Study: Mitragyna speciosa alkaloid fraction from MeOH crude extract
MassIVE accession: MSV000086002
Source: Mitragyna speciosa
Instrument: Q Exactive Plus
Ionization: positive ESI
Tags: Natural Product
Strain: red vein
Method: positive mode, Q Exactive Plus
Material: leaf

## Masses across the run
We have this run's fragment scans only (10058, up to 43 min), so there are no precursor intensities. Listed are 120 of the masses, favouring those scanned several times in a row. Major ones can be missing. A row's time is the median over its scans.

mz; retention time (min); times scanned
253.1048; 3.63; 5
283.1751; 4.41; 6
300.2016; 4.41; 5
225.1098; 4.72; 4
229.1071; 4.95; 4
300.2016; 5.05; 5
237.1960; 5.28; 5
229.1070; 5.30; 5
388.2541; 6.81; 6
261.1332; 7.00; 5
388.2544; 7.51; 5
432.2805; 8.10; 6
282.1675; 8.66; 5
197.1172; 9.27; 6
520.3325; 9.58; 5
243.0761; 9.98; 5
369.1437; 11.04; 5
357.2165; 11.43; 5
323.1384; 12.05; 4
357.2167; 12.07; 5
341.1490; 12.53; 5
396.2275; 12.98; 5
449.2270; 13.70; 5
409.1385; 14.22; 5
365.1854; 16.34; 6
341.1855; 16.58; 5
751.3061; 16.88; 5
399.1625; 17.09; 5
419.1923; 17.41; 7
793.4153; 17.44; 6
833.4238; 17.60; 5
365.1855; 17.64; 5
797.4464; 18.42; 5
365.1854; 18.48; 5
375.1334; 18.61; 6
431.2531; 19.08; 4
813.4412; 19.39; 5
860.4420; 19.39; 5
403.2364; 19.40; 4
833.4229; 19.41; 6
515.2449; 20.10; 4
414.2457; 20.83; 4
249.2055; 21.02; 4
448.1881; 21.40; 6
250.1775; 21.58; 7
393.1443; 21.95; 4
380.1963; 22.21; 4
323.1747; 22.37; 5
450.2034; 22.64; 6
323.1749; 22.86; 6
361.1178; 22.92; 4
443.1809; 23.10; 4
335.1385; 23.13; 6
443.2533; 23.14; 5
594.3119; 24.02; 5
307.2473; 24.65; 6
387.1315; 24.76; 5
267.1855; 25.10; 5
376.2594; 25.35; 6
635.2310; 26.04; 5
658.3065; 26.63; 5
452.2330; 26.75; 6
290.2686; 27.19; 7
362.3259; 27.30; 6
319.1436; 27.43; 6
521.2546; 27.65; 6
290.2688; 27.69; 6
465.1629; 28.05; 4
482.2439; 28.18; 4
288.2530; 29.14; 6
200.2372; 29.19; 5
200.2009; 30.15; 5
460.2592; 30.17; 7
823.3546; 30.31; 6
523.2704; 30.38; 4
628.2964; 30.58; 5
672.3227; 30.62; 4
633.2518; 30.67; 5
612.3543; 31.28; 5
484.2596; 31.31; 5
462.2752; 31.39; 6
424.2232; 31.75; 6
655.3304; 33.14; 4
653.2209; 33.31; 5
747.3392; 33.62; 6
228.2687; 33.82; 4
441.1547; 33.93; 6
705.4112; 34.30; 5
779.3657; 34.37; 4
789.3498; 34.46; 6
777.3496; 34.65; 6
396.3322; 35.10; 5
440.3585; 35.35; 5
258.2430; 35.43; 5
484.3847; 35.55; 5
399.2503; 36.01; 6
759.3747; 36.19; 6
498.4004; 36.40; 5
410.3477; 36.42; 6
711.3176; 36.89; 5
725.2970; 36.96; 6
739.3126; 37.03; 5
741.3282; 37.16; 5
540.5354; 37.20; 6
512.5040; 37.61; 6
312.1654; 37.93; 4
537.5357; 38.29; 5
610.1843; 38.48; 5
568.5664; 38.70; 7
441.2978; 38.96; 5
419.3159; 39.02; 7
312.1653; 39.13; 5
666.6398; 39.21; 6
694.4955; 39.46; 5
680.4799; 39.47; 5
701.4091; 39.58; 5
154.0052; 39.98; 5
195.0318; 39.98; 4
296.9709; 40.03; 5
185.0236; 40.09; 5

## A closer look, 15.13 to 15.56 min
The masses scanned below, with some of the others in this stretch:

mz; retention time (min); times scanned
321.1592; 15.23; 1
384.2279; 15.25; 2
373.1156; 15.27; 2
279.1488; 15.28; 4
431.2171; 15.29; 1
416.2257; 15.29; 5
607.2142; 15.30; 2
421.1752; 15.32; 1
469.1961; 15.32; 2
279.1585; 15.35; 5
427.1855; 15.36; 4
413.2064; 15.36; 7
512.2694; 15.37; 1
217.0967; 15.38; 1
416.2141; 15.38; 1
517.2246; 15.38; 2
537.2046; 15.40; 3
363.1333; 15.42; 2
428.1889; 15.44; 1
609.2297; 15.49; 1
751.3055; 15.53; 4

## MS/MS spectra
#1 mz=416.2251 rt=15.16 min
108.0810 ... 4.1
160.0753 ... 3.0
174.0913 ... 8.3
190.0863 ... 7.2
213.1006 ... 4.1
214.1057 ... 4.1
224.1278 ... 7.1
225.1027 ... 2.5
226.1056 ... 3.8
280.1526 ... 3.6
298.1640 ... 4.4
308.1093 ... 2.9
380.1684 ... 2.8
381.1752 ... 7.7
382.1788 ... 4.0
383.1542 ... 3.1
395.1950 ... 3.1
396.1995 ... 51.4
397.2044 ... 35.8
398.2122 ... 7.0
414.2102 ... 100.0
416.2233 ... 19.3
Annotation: Ion formula probably C23H31N2O5+. The selected precursor is its M+1 isotope peak.

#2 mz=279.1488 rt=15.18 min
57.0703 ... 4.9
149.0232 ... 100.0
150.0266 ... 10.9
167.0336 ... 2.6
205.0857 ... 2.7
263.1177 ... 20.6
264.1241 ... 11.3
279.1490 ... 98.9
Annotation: Ranked ion formulas (unconfirmed): C10H23N4O3S+, score 0.38.

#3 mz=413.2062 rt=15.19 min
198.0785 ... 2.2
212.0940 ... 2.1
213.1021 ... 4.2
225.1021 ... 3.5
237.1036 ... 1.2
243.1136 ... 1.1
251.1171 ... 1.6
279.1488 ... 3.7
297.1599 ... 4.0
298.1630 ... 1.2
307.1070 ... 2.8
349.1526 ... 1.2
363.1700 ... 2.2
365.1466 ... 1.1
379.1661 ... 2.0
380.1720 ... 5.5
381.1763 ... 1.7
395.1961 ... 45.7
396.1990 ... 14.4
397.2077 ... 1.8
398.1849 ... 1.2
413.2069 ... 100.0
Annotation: Likely formula C23H28N2O5 ([M+H]+, ion C23H29N2O5+). Estimated probability 0.94.
Fragment ions:
  413.2069 C23H29N2O5+ (precursor)
  395.1961 C23H27N2O4+ (H2O lost)
  380.1720 C22H24N2O4+•
  379.1661 C22H23N2O4+
  363.1700 C22H23N2O3+
  297.1599 C18H21N2O2+
  279.1488 C18H19N2O+
  225.1021 C14H13N2O+
  213.1021 C13H13N2O+

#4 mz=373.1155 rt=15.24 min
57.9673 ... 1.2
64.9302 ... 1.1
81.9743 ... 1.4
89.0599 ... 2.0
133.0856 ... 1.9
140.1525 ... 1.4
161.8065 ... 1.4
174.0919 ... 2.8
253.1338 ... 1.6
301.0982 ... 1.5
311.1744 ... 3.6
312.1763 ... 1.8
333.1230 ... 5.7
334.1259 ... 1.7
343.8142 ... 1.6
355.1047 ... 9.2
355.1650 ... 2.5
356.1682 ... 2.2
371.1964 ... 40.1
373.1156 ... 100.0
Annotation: Ion formula C20H18N2NaO4+; adduct and structure open. This ion alone may not settle the call.

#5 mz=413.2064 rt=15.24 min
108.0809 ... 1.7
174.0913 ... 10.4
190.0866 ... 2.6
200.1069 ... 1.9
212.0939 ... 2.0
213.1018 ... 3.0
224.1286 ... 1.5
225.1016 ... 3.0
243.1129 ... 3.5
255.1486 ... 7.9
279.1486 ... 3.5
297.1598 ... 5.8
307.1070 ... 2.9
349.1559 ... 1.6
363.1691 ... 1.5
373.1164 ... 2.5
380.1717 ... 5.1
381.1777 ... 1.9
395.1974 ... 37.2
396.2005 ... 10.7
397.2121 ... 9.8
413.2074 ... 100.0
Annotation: Likely formula C23H28N2O5 ([M+H]+, ion C23H29N2O5+). Estimated probability 0.91.
Fragment ions:
  413.2074 C23H29N2O5+ (precursor)
  395.1974 C23H27N2O4+ (H2O lost)
  380.1717 C22H24N2O4+•
  349.1559 C21H21N2O3+
  297.1598 C18H21N2O2+
  279.1486 C18H19N2O+
  255.1486 C16H19N2O+
  243.1129 C14H15N2O2+
  225.1016 C14H13N2O+
  213.1018 C13H13N2O+
  200.1069 C13H14NO+
  190.0866 C11H12NO2+
  174.0913 C11H12NO+
  108.0809 C7H10N+

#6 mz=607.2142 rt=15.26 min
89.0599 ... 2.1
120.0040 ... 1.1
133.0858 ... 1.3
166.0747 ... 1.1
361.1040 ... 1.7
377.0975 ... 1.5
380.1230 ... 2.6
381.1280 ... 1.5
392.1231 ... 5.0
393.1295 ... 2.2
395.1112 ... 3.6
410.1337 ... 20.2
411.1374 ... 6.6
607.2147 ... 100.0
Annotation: Likely formula C31H36O11 ([M+Na]+, ion C31H36NaO11+). Estimated probability 0.95. Likely class: 2-arylbenzofuran flavonoids.
Structure candidates for C31H36O11 [M+Na]+, most likely first:
  buddlenol B, COc1cc(C(O)C(CO)Oc2c(OC)cc(C3Oc4c(OC)cc(C=CCO)cc4C3CO)cc2OC)ccc1O 0.47
  not listed 0.53
Fragment ions:
  607.2147 C31H36NaO11+ (precursor)
  410.1337 C21H23NaO7+•
  393.1295 C21H22NaO6+
  392.1231 C21H21NaO6+•
  380.1230 C20H21NaO6+•
  377.0975 C20H18NaO6+
  361.1040 C20H18NaO5+
  133.0858 C6H13O3+
  89.0599 C4H9O2+

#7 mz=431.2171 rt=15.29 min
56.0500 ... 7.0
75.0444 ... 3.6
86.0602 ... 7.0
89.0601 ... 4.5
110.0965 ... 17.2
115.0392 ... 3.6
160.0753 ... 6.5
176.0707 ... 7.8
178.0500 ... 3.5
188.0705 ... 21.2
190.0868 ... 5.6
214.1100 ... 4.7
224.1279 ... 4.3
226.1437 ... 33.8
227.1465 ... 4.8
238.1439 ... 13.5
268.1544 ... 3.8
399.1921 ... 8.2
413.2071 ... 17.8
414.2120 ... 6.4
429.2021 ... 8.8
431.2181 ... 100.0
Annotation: Likely formula C23H30N2O6 ([M+H]+, ion C23H31N2O6+). Estimated probability 0.92.
Fragment ions:
  431.2181 C23H31N2O6+ (precursor)
  413.2071 C23H29N2O5+ (H2O lost)
  399.1921 C22H27N2O5+ (CH4O lost)
  268.1544 C14H22NO4+
  238.1439 C13H20NO3+
  226.1437 C12H20NO3+
  224.1279 C12H18NO3+
  214.1100 C13H14N2O+•
  190.0868 C11H12NO2+
  188.0705 C11H10NO2+
  178.0500 C9H8NO3+
  176.0707 C10H10NO2+
  160.0753 C10H10NO+
  115.0392 C5H7O3+
  110.0965 C7H12N+
  86.0602 C4H8NO+
  75.0444 C3H7O2+
  56.0500 C3H6N+

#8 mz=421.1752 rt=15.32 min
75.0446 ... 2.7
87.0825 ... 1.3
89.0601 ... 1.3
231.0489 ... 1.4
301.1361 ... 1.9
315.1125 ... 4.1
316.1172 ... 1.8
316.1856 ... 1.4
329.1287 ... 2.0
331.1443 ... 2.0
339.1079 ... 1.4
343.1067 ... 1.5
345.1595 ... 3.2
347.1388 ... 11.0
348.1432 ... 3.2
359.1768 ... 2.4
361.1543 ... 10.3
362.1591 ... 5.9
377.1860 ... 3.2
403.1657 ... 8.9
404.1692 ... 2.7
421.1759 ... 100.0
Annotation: Ion formula probably C24H25N2O5+. Estimated probability 0.52.
Structure candidates for C24H24N2O5 [M+H]+, most likely first:
  CCC(=O)Nc1ccc(C#Cc2ccc(N3CCOCC3)cc2C(C)=O)cc1C(=O)O 0.30
  not listed 0.70
Fragment ions:
  421.1759 C24H25N2O5+ (precursor)
  403.1657 C24H23N2O4+ (H2O lost)
  377.1860 C23H25N2O3+ (CO2 lost)
  361.1543 C22H21N2O3+ (C2H4O2 lost)
  359.1768 C23H23N2O2+ (CH2O3 lost)
  347.1388 C21H19N2O3+ (C3H6O2 lost)
  345.1595 C22H21N2O2+ (C2H4O3 lost)
  343.1067 C21H15N2O3+
  331.1443 C21H19N2O2+ (C3H6O3 lost)
  329.1287 C21H17N2O2+ (C3H8O3 lost)
  315.1125 C20H15N2O2+
  75.0446 C3H7O2+

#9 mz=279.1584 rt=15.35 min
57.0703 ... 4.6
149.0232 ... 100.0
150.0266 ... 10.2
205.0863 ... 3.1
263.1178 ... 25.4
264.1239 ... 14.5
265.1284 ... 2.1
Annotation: Ranked ion formulas (unconfirmed): C16H23O4+, score 0.24.

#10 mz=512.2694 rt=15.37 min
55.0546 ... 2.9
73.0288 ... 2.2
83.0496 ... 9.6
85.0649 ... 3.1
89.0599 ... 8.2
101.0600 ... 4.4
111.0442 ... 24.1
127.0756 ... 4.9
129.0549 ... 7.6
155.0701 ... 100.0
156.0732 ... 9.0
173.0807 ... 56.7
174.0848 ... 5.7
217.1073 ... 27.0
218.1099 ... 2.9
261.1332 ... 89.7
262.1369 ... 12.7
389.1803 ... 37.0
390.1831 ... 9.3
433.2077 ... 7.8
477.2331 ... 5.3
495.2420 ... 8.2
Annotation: Ion formula probably C22H42NO12+. Estimated probability 0.55.
Structure candidates for C22H38O12 [M+NH4]+, most likely first:
  O=C(CCCCC(=O)OCCOC(=O)CCCCC(=O)OCCOCCO)OCCOCCO (in silico) 0.15
  not listed 0.85
Fragment ions:
  495.2420 C22H39O12+ (NH3 lost)
  477.2331 C22H37O11+ (H2O + NH3 lost)
  433.2077 C20H33O10+
  261.1332 C12H21O6+
  217.1073 C10H17O5+
  173.0807 C8H13O4+
  155.0701 C8H11O3+
  129.0549 C6H9O3+
  127.0756 C7H11O2+
  111.0442 C6H7O2+
  101.0600 C5H9O2+
  89.0599 C4H9O2+
  83.0496 C5H7O+

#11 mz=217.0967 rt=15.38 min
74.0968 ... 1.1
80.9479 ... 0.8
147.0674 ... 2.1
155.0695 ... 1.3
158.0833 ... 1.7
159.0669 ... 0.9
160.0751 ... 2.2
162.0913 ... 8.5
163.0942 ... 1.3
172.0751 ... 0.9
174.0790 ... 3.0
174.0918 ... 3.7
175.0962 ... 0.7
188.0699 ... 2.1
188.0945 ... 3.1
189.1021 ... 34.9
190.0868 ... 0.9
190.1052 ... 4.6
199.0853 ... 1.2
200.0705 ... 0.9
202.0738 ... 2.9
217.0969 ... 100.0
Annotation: [M+H]+ of C12H12N2O2; probably 1,2,3,4-Tetrahydro-6-Methoxy-1-oxo-beta-carboline, COc1ccc2[nH]c3c(c2c1)CCNC3=O or a near isomer. Estimated probability 0.81.
Structure candidates for C12H12N2O2 [M+H]+, most likely first:
  1,2,3,4-Tetrahydro-6-Methoxy-1-oxo-beta-carboline, COc1ccc2[nH]c3c(c2c1)CCNC3=O 0.16
  Harmalacidine, COc1ccc2c3c([nH]c2c1)C(=O)NCC3 0.07
  6-methoxy-1,2,4,9-tetrahydropyrido[3,4-b]indol-3-one, COc1ccc2[nH]c3c(c2c1)CC(=O)NC3 0.07
  8-methoxy-2,3,4,9-tetrahydropyrido[3,4-b]indol-1-one, COc1cccc2c3c([nH]c12)C(=O)NCC3 0.05
  5-methoxy-2,3,4,9-tetrahydropyrido[3,4-b]indol-1-one, COc1cccc2[nH]c3c(c12)CCNC3=O 0.04
  not listed 0.61
Fragment ions:
  217.0969 C12H13N2O2+ (precursor)
  189.1021 C11H13N2O+ (CO lost)
  188.0699 C11H10NO2+ (CH3N lost)
  174.0918 C11H12NO+ (HNCO lost)
  162.0913 C10H12NO+ (C2HNO lost)
  160.0751 C10H10NO+ (C2H3NO lost)

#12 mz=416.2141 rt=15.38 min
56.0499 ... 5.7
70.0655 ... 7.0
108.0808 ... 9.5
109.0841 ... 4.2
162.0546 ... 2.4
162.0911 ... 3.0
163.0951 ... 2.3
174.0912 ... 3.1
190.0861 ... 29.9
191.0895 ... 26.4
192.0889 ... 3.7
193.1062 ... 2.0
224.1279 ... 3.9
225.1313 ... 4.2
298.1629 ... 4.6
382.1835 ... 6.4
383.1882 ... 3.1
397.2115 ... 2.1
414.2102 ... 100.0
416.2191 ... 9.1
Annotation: Fragments with one fitting formula: 108.0808 C7H10N+, 70.0655 C4H8N+, 56.0499 C3H6N+.

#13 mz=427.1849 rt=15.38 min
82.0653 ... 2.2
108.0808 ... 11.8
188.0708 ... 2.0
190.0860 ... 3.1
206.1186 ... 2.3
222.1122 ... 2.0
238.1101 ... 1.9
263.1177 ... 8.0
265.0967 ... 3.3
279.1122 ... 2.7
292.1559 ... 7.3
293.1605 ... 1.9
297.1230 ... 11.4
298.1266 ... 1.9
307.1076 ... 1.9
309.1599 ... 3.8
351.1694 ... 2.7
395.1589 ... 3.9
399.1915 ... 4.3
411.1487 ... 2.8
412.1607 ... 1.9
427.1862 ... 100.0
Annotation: Likely formula C23H26N2O6 ([M+H]+, ion C23H27N2O6+). Estimated probability 0.85.
Fragment ions:
  427.1862 C23H27N2O6+ (precursor)
  412.1607 C22H24N2O6+•
  399.1915 C22H27N2O5+ (CO lost)
  395.1589 C22H23N2O5+ (CH4O lost)
  351.1694 C21H23N2O3+ (C2H4O3 lost)
  309.1599 C19H21N2O2+
  307.1076 C18H15N2O3+
  297.1230 C17H17N2O3+
  292.1559 C16H22NO4+
  279.1122 C17H15N2O2+
  265.0967 C16H13N2O2+
  263.1177 C17H15N2O+
  238.1101 C15H14N2O+•
  222.1122 C12H16NO3+
  206.1186 C12H16NO2+
  190.0860 C11H12NO2+
  188.0708 C11H10NO2+
  108.0808 C7H10N+
  82.0653 C5H8N+

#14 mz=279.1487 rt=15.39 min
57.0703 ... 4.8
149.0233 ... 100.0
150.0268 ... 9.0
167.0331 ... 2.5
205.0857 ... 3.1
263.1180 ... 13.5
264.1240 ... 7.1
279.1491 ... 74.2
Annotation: Ranked ion formulas (unconfirmed): C10H23N4O3S+, score 0.38.

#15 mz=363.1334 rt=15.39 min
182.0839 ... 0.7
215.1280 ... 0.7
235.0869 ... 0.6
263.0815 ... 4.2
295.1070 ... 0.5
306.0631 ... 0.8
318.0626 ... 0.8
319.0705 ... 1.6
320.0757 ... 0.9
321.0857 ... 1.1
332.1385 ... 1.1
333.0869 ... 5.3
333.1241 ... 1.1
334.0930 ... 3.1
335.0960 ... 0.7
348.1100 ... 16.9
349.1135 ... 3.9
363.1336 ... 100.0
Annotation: Ranked ion formulas (unconfirmed): C21H19N2O4+, score 0.45.

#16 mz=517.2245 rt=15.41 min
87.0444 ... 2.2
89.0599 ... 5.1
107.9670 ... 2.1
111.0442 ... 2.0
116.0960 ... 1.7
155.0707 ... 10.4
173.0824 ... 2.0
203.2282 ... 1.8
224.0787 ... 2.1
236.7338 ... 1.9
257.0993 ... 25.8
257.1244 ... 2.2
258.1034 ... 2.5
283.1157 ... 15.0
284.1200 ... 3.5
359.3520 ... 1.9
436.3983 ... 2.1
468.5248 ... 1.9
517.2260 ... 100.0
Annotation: Fragments with one fitting formula: 155.0707 C8H11O3+, 89.0599 C4H9O2+, 87.0444 C4H7O2+. Often a marker: 89.0599 (polyethylene glycol unit); isomers are possible.

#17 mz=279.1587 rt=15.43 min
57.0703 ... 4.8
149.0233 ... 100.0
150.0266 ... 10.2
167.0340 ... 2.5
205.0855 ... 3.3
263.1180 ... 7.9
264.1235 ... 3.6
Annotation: Likely formula C16H22O4 ([M+H]+, ion C16H23O4+). Estimated probability 0.99. Likely class: Benzene and substituted derivatives.
Fragment ions:
  149.0233 C8H5O3+
  57.0703 C4H9+

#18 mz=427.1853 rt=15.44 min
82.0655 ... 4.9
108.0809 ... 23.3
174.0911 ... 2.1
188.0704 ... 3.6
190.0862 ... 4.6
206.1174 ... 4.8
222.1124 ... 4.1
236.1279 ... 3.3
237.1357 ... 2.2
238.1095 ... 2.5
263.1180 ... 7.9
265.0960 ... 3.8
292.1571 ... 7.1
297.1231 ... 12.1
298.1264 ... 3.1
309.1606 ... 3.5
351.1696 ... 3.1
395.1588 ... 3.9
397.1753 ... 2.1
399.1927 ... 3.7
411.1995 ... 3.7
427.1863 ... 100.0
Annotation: Likely formula C23H26N2O6 ([M+H]+, ion C23H27N2O6+). Estimated probability 0.82.
Fragment ions:
  427.1863 C23H27N2O6+ (precursor)
  399.1927 C22H27N2O5+ (CO lost)
  397.1753 C22H25N2O5+ (CH2O lost)
  395.1588 C22H23N2O5+ (CH4O lost)
  351.1696 C21H23N2O3+ (C2H4O3 lost)
  309.1606 C19H21N2O2+
  297.1231 C17H17N2O3+
  292.1571 C19H20N2O+•
  265.0960 C16H13N2O2+
  263.1180 C17H15N2O+
  238.1095 C15H14N2O+•
  236.1279 C13H18NO3+
  222.1124 C12H16NO3+
  206.1174 C12H16NO2+
  190.0862 C11H12NO2+
  188.0704 C11H10NO2+
  174.0911 C11H12NO+
  108.0809 C7H10N+
  82.0655 C5H8N+

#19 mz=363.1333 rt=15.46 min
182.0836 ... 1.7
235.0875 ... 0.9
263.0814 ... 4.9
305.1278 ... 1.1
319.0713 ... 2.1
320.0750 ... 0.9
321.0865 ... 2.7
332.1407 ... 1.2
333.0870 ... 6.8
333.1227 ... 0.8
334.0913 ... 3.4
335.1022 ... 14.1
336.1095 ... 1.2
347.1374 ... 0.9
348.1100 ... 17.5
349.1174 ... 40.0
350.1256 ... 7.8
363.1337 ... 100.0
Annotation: Ranked ion formulas (unconfirmed): C21H19N2O4+, score 0.55. Top candidate: [M+H]+ of C21H18N2O4. If C21H19N2O4+: fragments: 349.1174 C20H17N2O4+, 335.1022 C19H15N2O4+, 333.0870 C19H13N2O4+, 321.0865 C18H13N2O4+, 319.0713 C18H11N2O4+, 263.0814 C16H11N2O2+. Mass differences fit C2H4 to 335.1022.

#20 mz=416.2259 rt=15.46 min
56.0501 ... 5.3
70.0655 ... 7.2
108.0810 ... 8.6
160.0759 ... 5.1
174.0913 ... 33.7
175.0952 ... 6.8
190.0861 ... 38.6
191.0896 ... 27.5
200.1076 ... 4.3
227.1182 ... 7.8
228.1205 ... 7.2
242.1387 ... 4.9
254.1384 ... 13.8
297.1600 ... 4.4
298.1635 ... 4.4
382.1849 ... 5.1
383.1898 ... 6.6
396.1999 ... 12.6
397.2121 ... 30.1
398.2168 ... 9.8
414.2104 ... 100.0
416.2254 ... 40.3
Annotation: Fragments with one fitting formula: 108.0810 C7H10N+, 70.0655 C4H8N+, 56.0501 C3H6N+.

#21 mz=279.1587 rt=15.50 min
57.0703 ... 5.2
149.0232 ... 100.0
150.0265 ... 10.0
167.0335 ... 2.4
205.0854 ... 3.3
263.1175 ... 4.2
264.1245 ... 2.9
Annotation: Likely formula C16H22O4 ([M+H]+, ion C16H23O4+). Estimated probability 0.99. Likely class: Benzene and substituted derivatives.
Fragment ions:
  149.0232 C8H5O3+
  57.0703 C4H9+

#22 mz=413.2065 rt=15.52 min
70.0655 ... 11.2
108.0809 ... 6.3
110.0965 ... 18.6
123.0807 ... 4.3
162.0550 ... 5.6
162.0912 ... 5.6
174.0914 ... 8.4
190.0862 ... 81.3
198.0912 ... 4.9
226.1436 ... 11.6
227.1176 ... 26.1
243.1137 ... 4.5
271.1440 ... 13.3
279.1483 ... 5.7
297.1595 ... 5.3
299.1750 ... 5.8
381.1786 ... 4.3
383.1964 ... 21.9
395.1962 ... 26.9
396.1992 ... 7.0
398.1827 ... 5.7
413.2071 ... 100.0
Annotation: Likely formula C23H28N2O5 ([M+H]+, ion C23H29N2O5+). Estimated probability 0.98.
Fragment ions:
  413.2071 C23H29N2O5+ (precursor)
  395.1962 C23H27N2O4+ (H2O lost)
  383.1964 C22H27N2O4+ (CH2O lost)
  299.1750 C18H23N2O2+
  297.1595 C18H21N2O2+
  279.1483 C18H19N2O+
  271.1440 C16H19N2O2+
  243.1137 C14H15N2O2+
  227.1176 C14H15N2O+
  226.1436 C12H20NO3+
  198.0912 C13H12NO+
  190.0862 C11H12NO2+
  174.0914 C11H12NO+
  162.0912 C10H12NO+
  162.0550 C9H8NO2+
  123.0807 C8H11O+
  110.0965 C7H12N+
  108.0809 C7H10N+
  70.0655 C4H8N+

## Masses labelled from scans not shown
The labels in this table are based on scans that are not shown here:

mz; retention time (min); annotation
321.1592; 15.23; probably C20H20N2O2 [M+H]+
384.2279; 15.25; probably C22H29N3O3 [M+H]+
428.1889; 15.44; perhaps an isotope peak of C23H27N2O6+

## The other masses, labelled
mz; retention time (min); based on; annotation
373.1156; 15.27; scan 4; probably C20H18N2NaO4+
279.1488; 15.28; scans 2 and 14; unknown
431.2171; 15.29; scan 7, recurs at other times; probably C23H30N2O6 [M+H]+ (perhaps background, or a peak's tail)
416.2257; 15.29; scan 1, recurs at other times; perhaps an isotope peak of C23H31N2O5+ (perhaps background, or a peak's tail)
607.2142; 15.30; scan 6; probably C31H36O11 [M+Na]+
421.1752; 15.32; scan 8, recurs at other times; tentatively C24H25N2O5+ (perhaps background, or a peak's tail)
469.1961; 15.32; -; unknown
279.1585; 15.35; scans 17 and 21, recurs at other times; probably C16H22O4 [M+H]+ (perhaps background, or a peak's tail)
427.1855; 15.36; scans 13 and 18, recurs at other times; probably C23H26N2O6 [M+H]+ (perhaps background, or a peak's tail)
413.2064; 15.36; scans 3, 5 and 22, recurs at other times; probably C23H28N2O5 [M+H]+ (perhaps background, or a peak's tail)
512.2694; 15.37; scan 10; tentatively C22H42NO12+, in a PEG-type series, so probably a contaminant
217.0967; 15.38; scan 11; likely 1,2,3,4-Tetrahydro-6-Methoxy-1-oxo-beta-carboline or an isomer, C12H12N2O2 [M+H]+
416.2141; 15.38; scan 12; unknown
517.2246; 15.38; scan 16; unknown
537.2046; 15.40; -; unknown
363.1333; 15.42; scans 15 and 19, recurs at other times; unknown (perhaps background, or a peak's tail)
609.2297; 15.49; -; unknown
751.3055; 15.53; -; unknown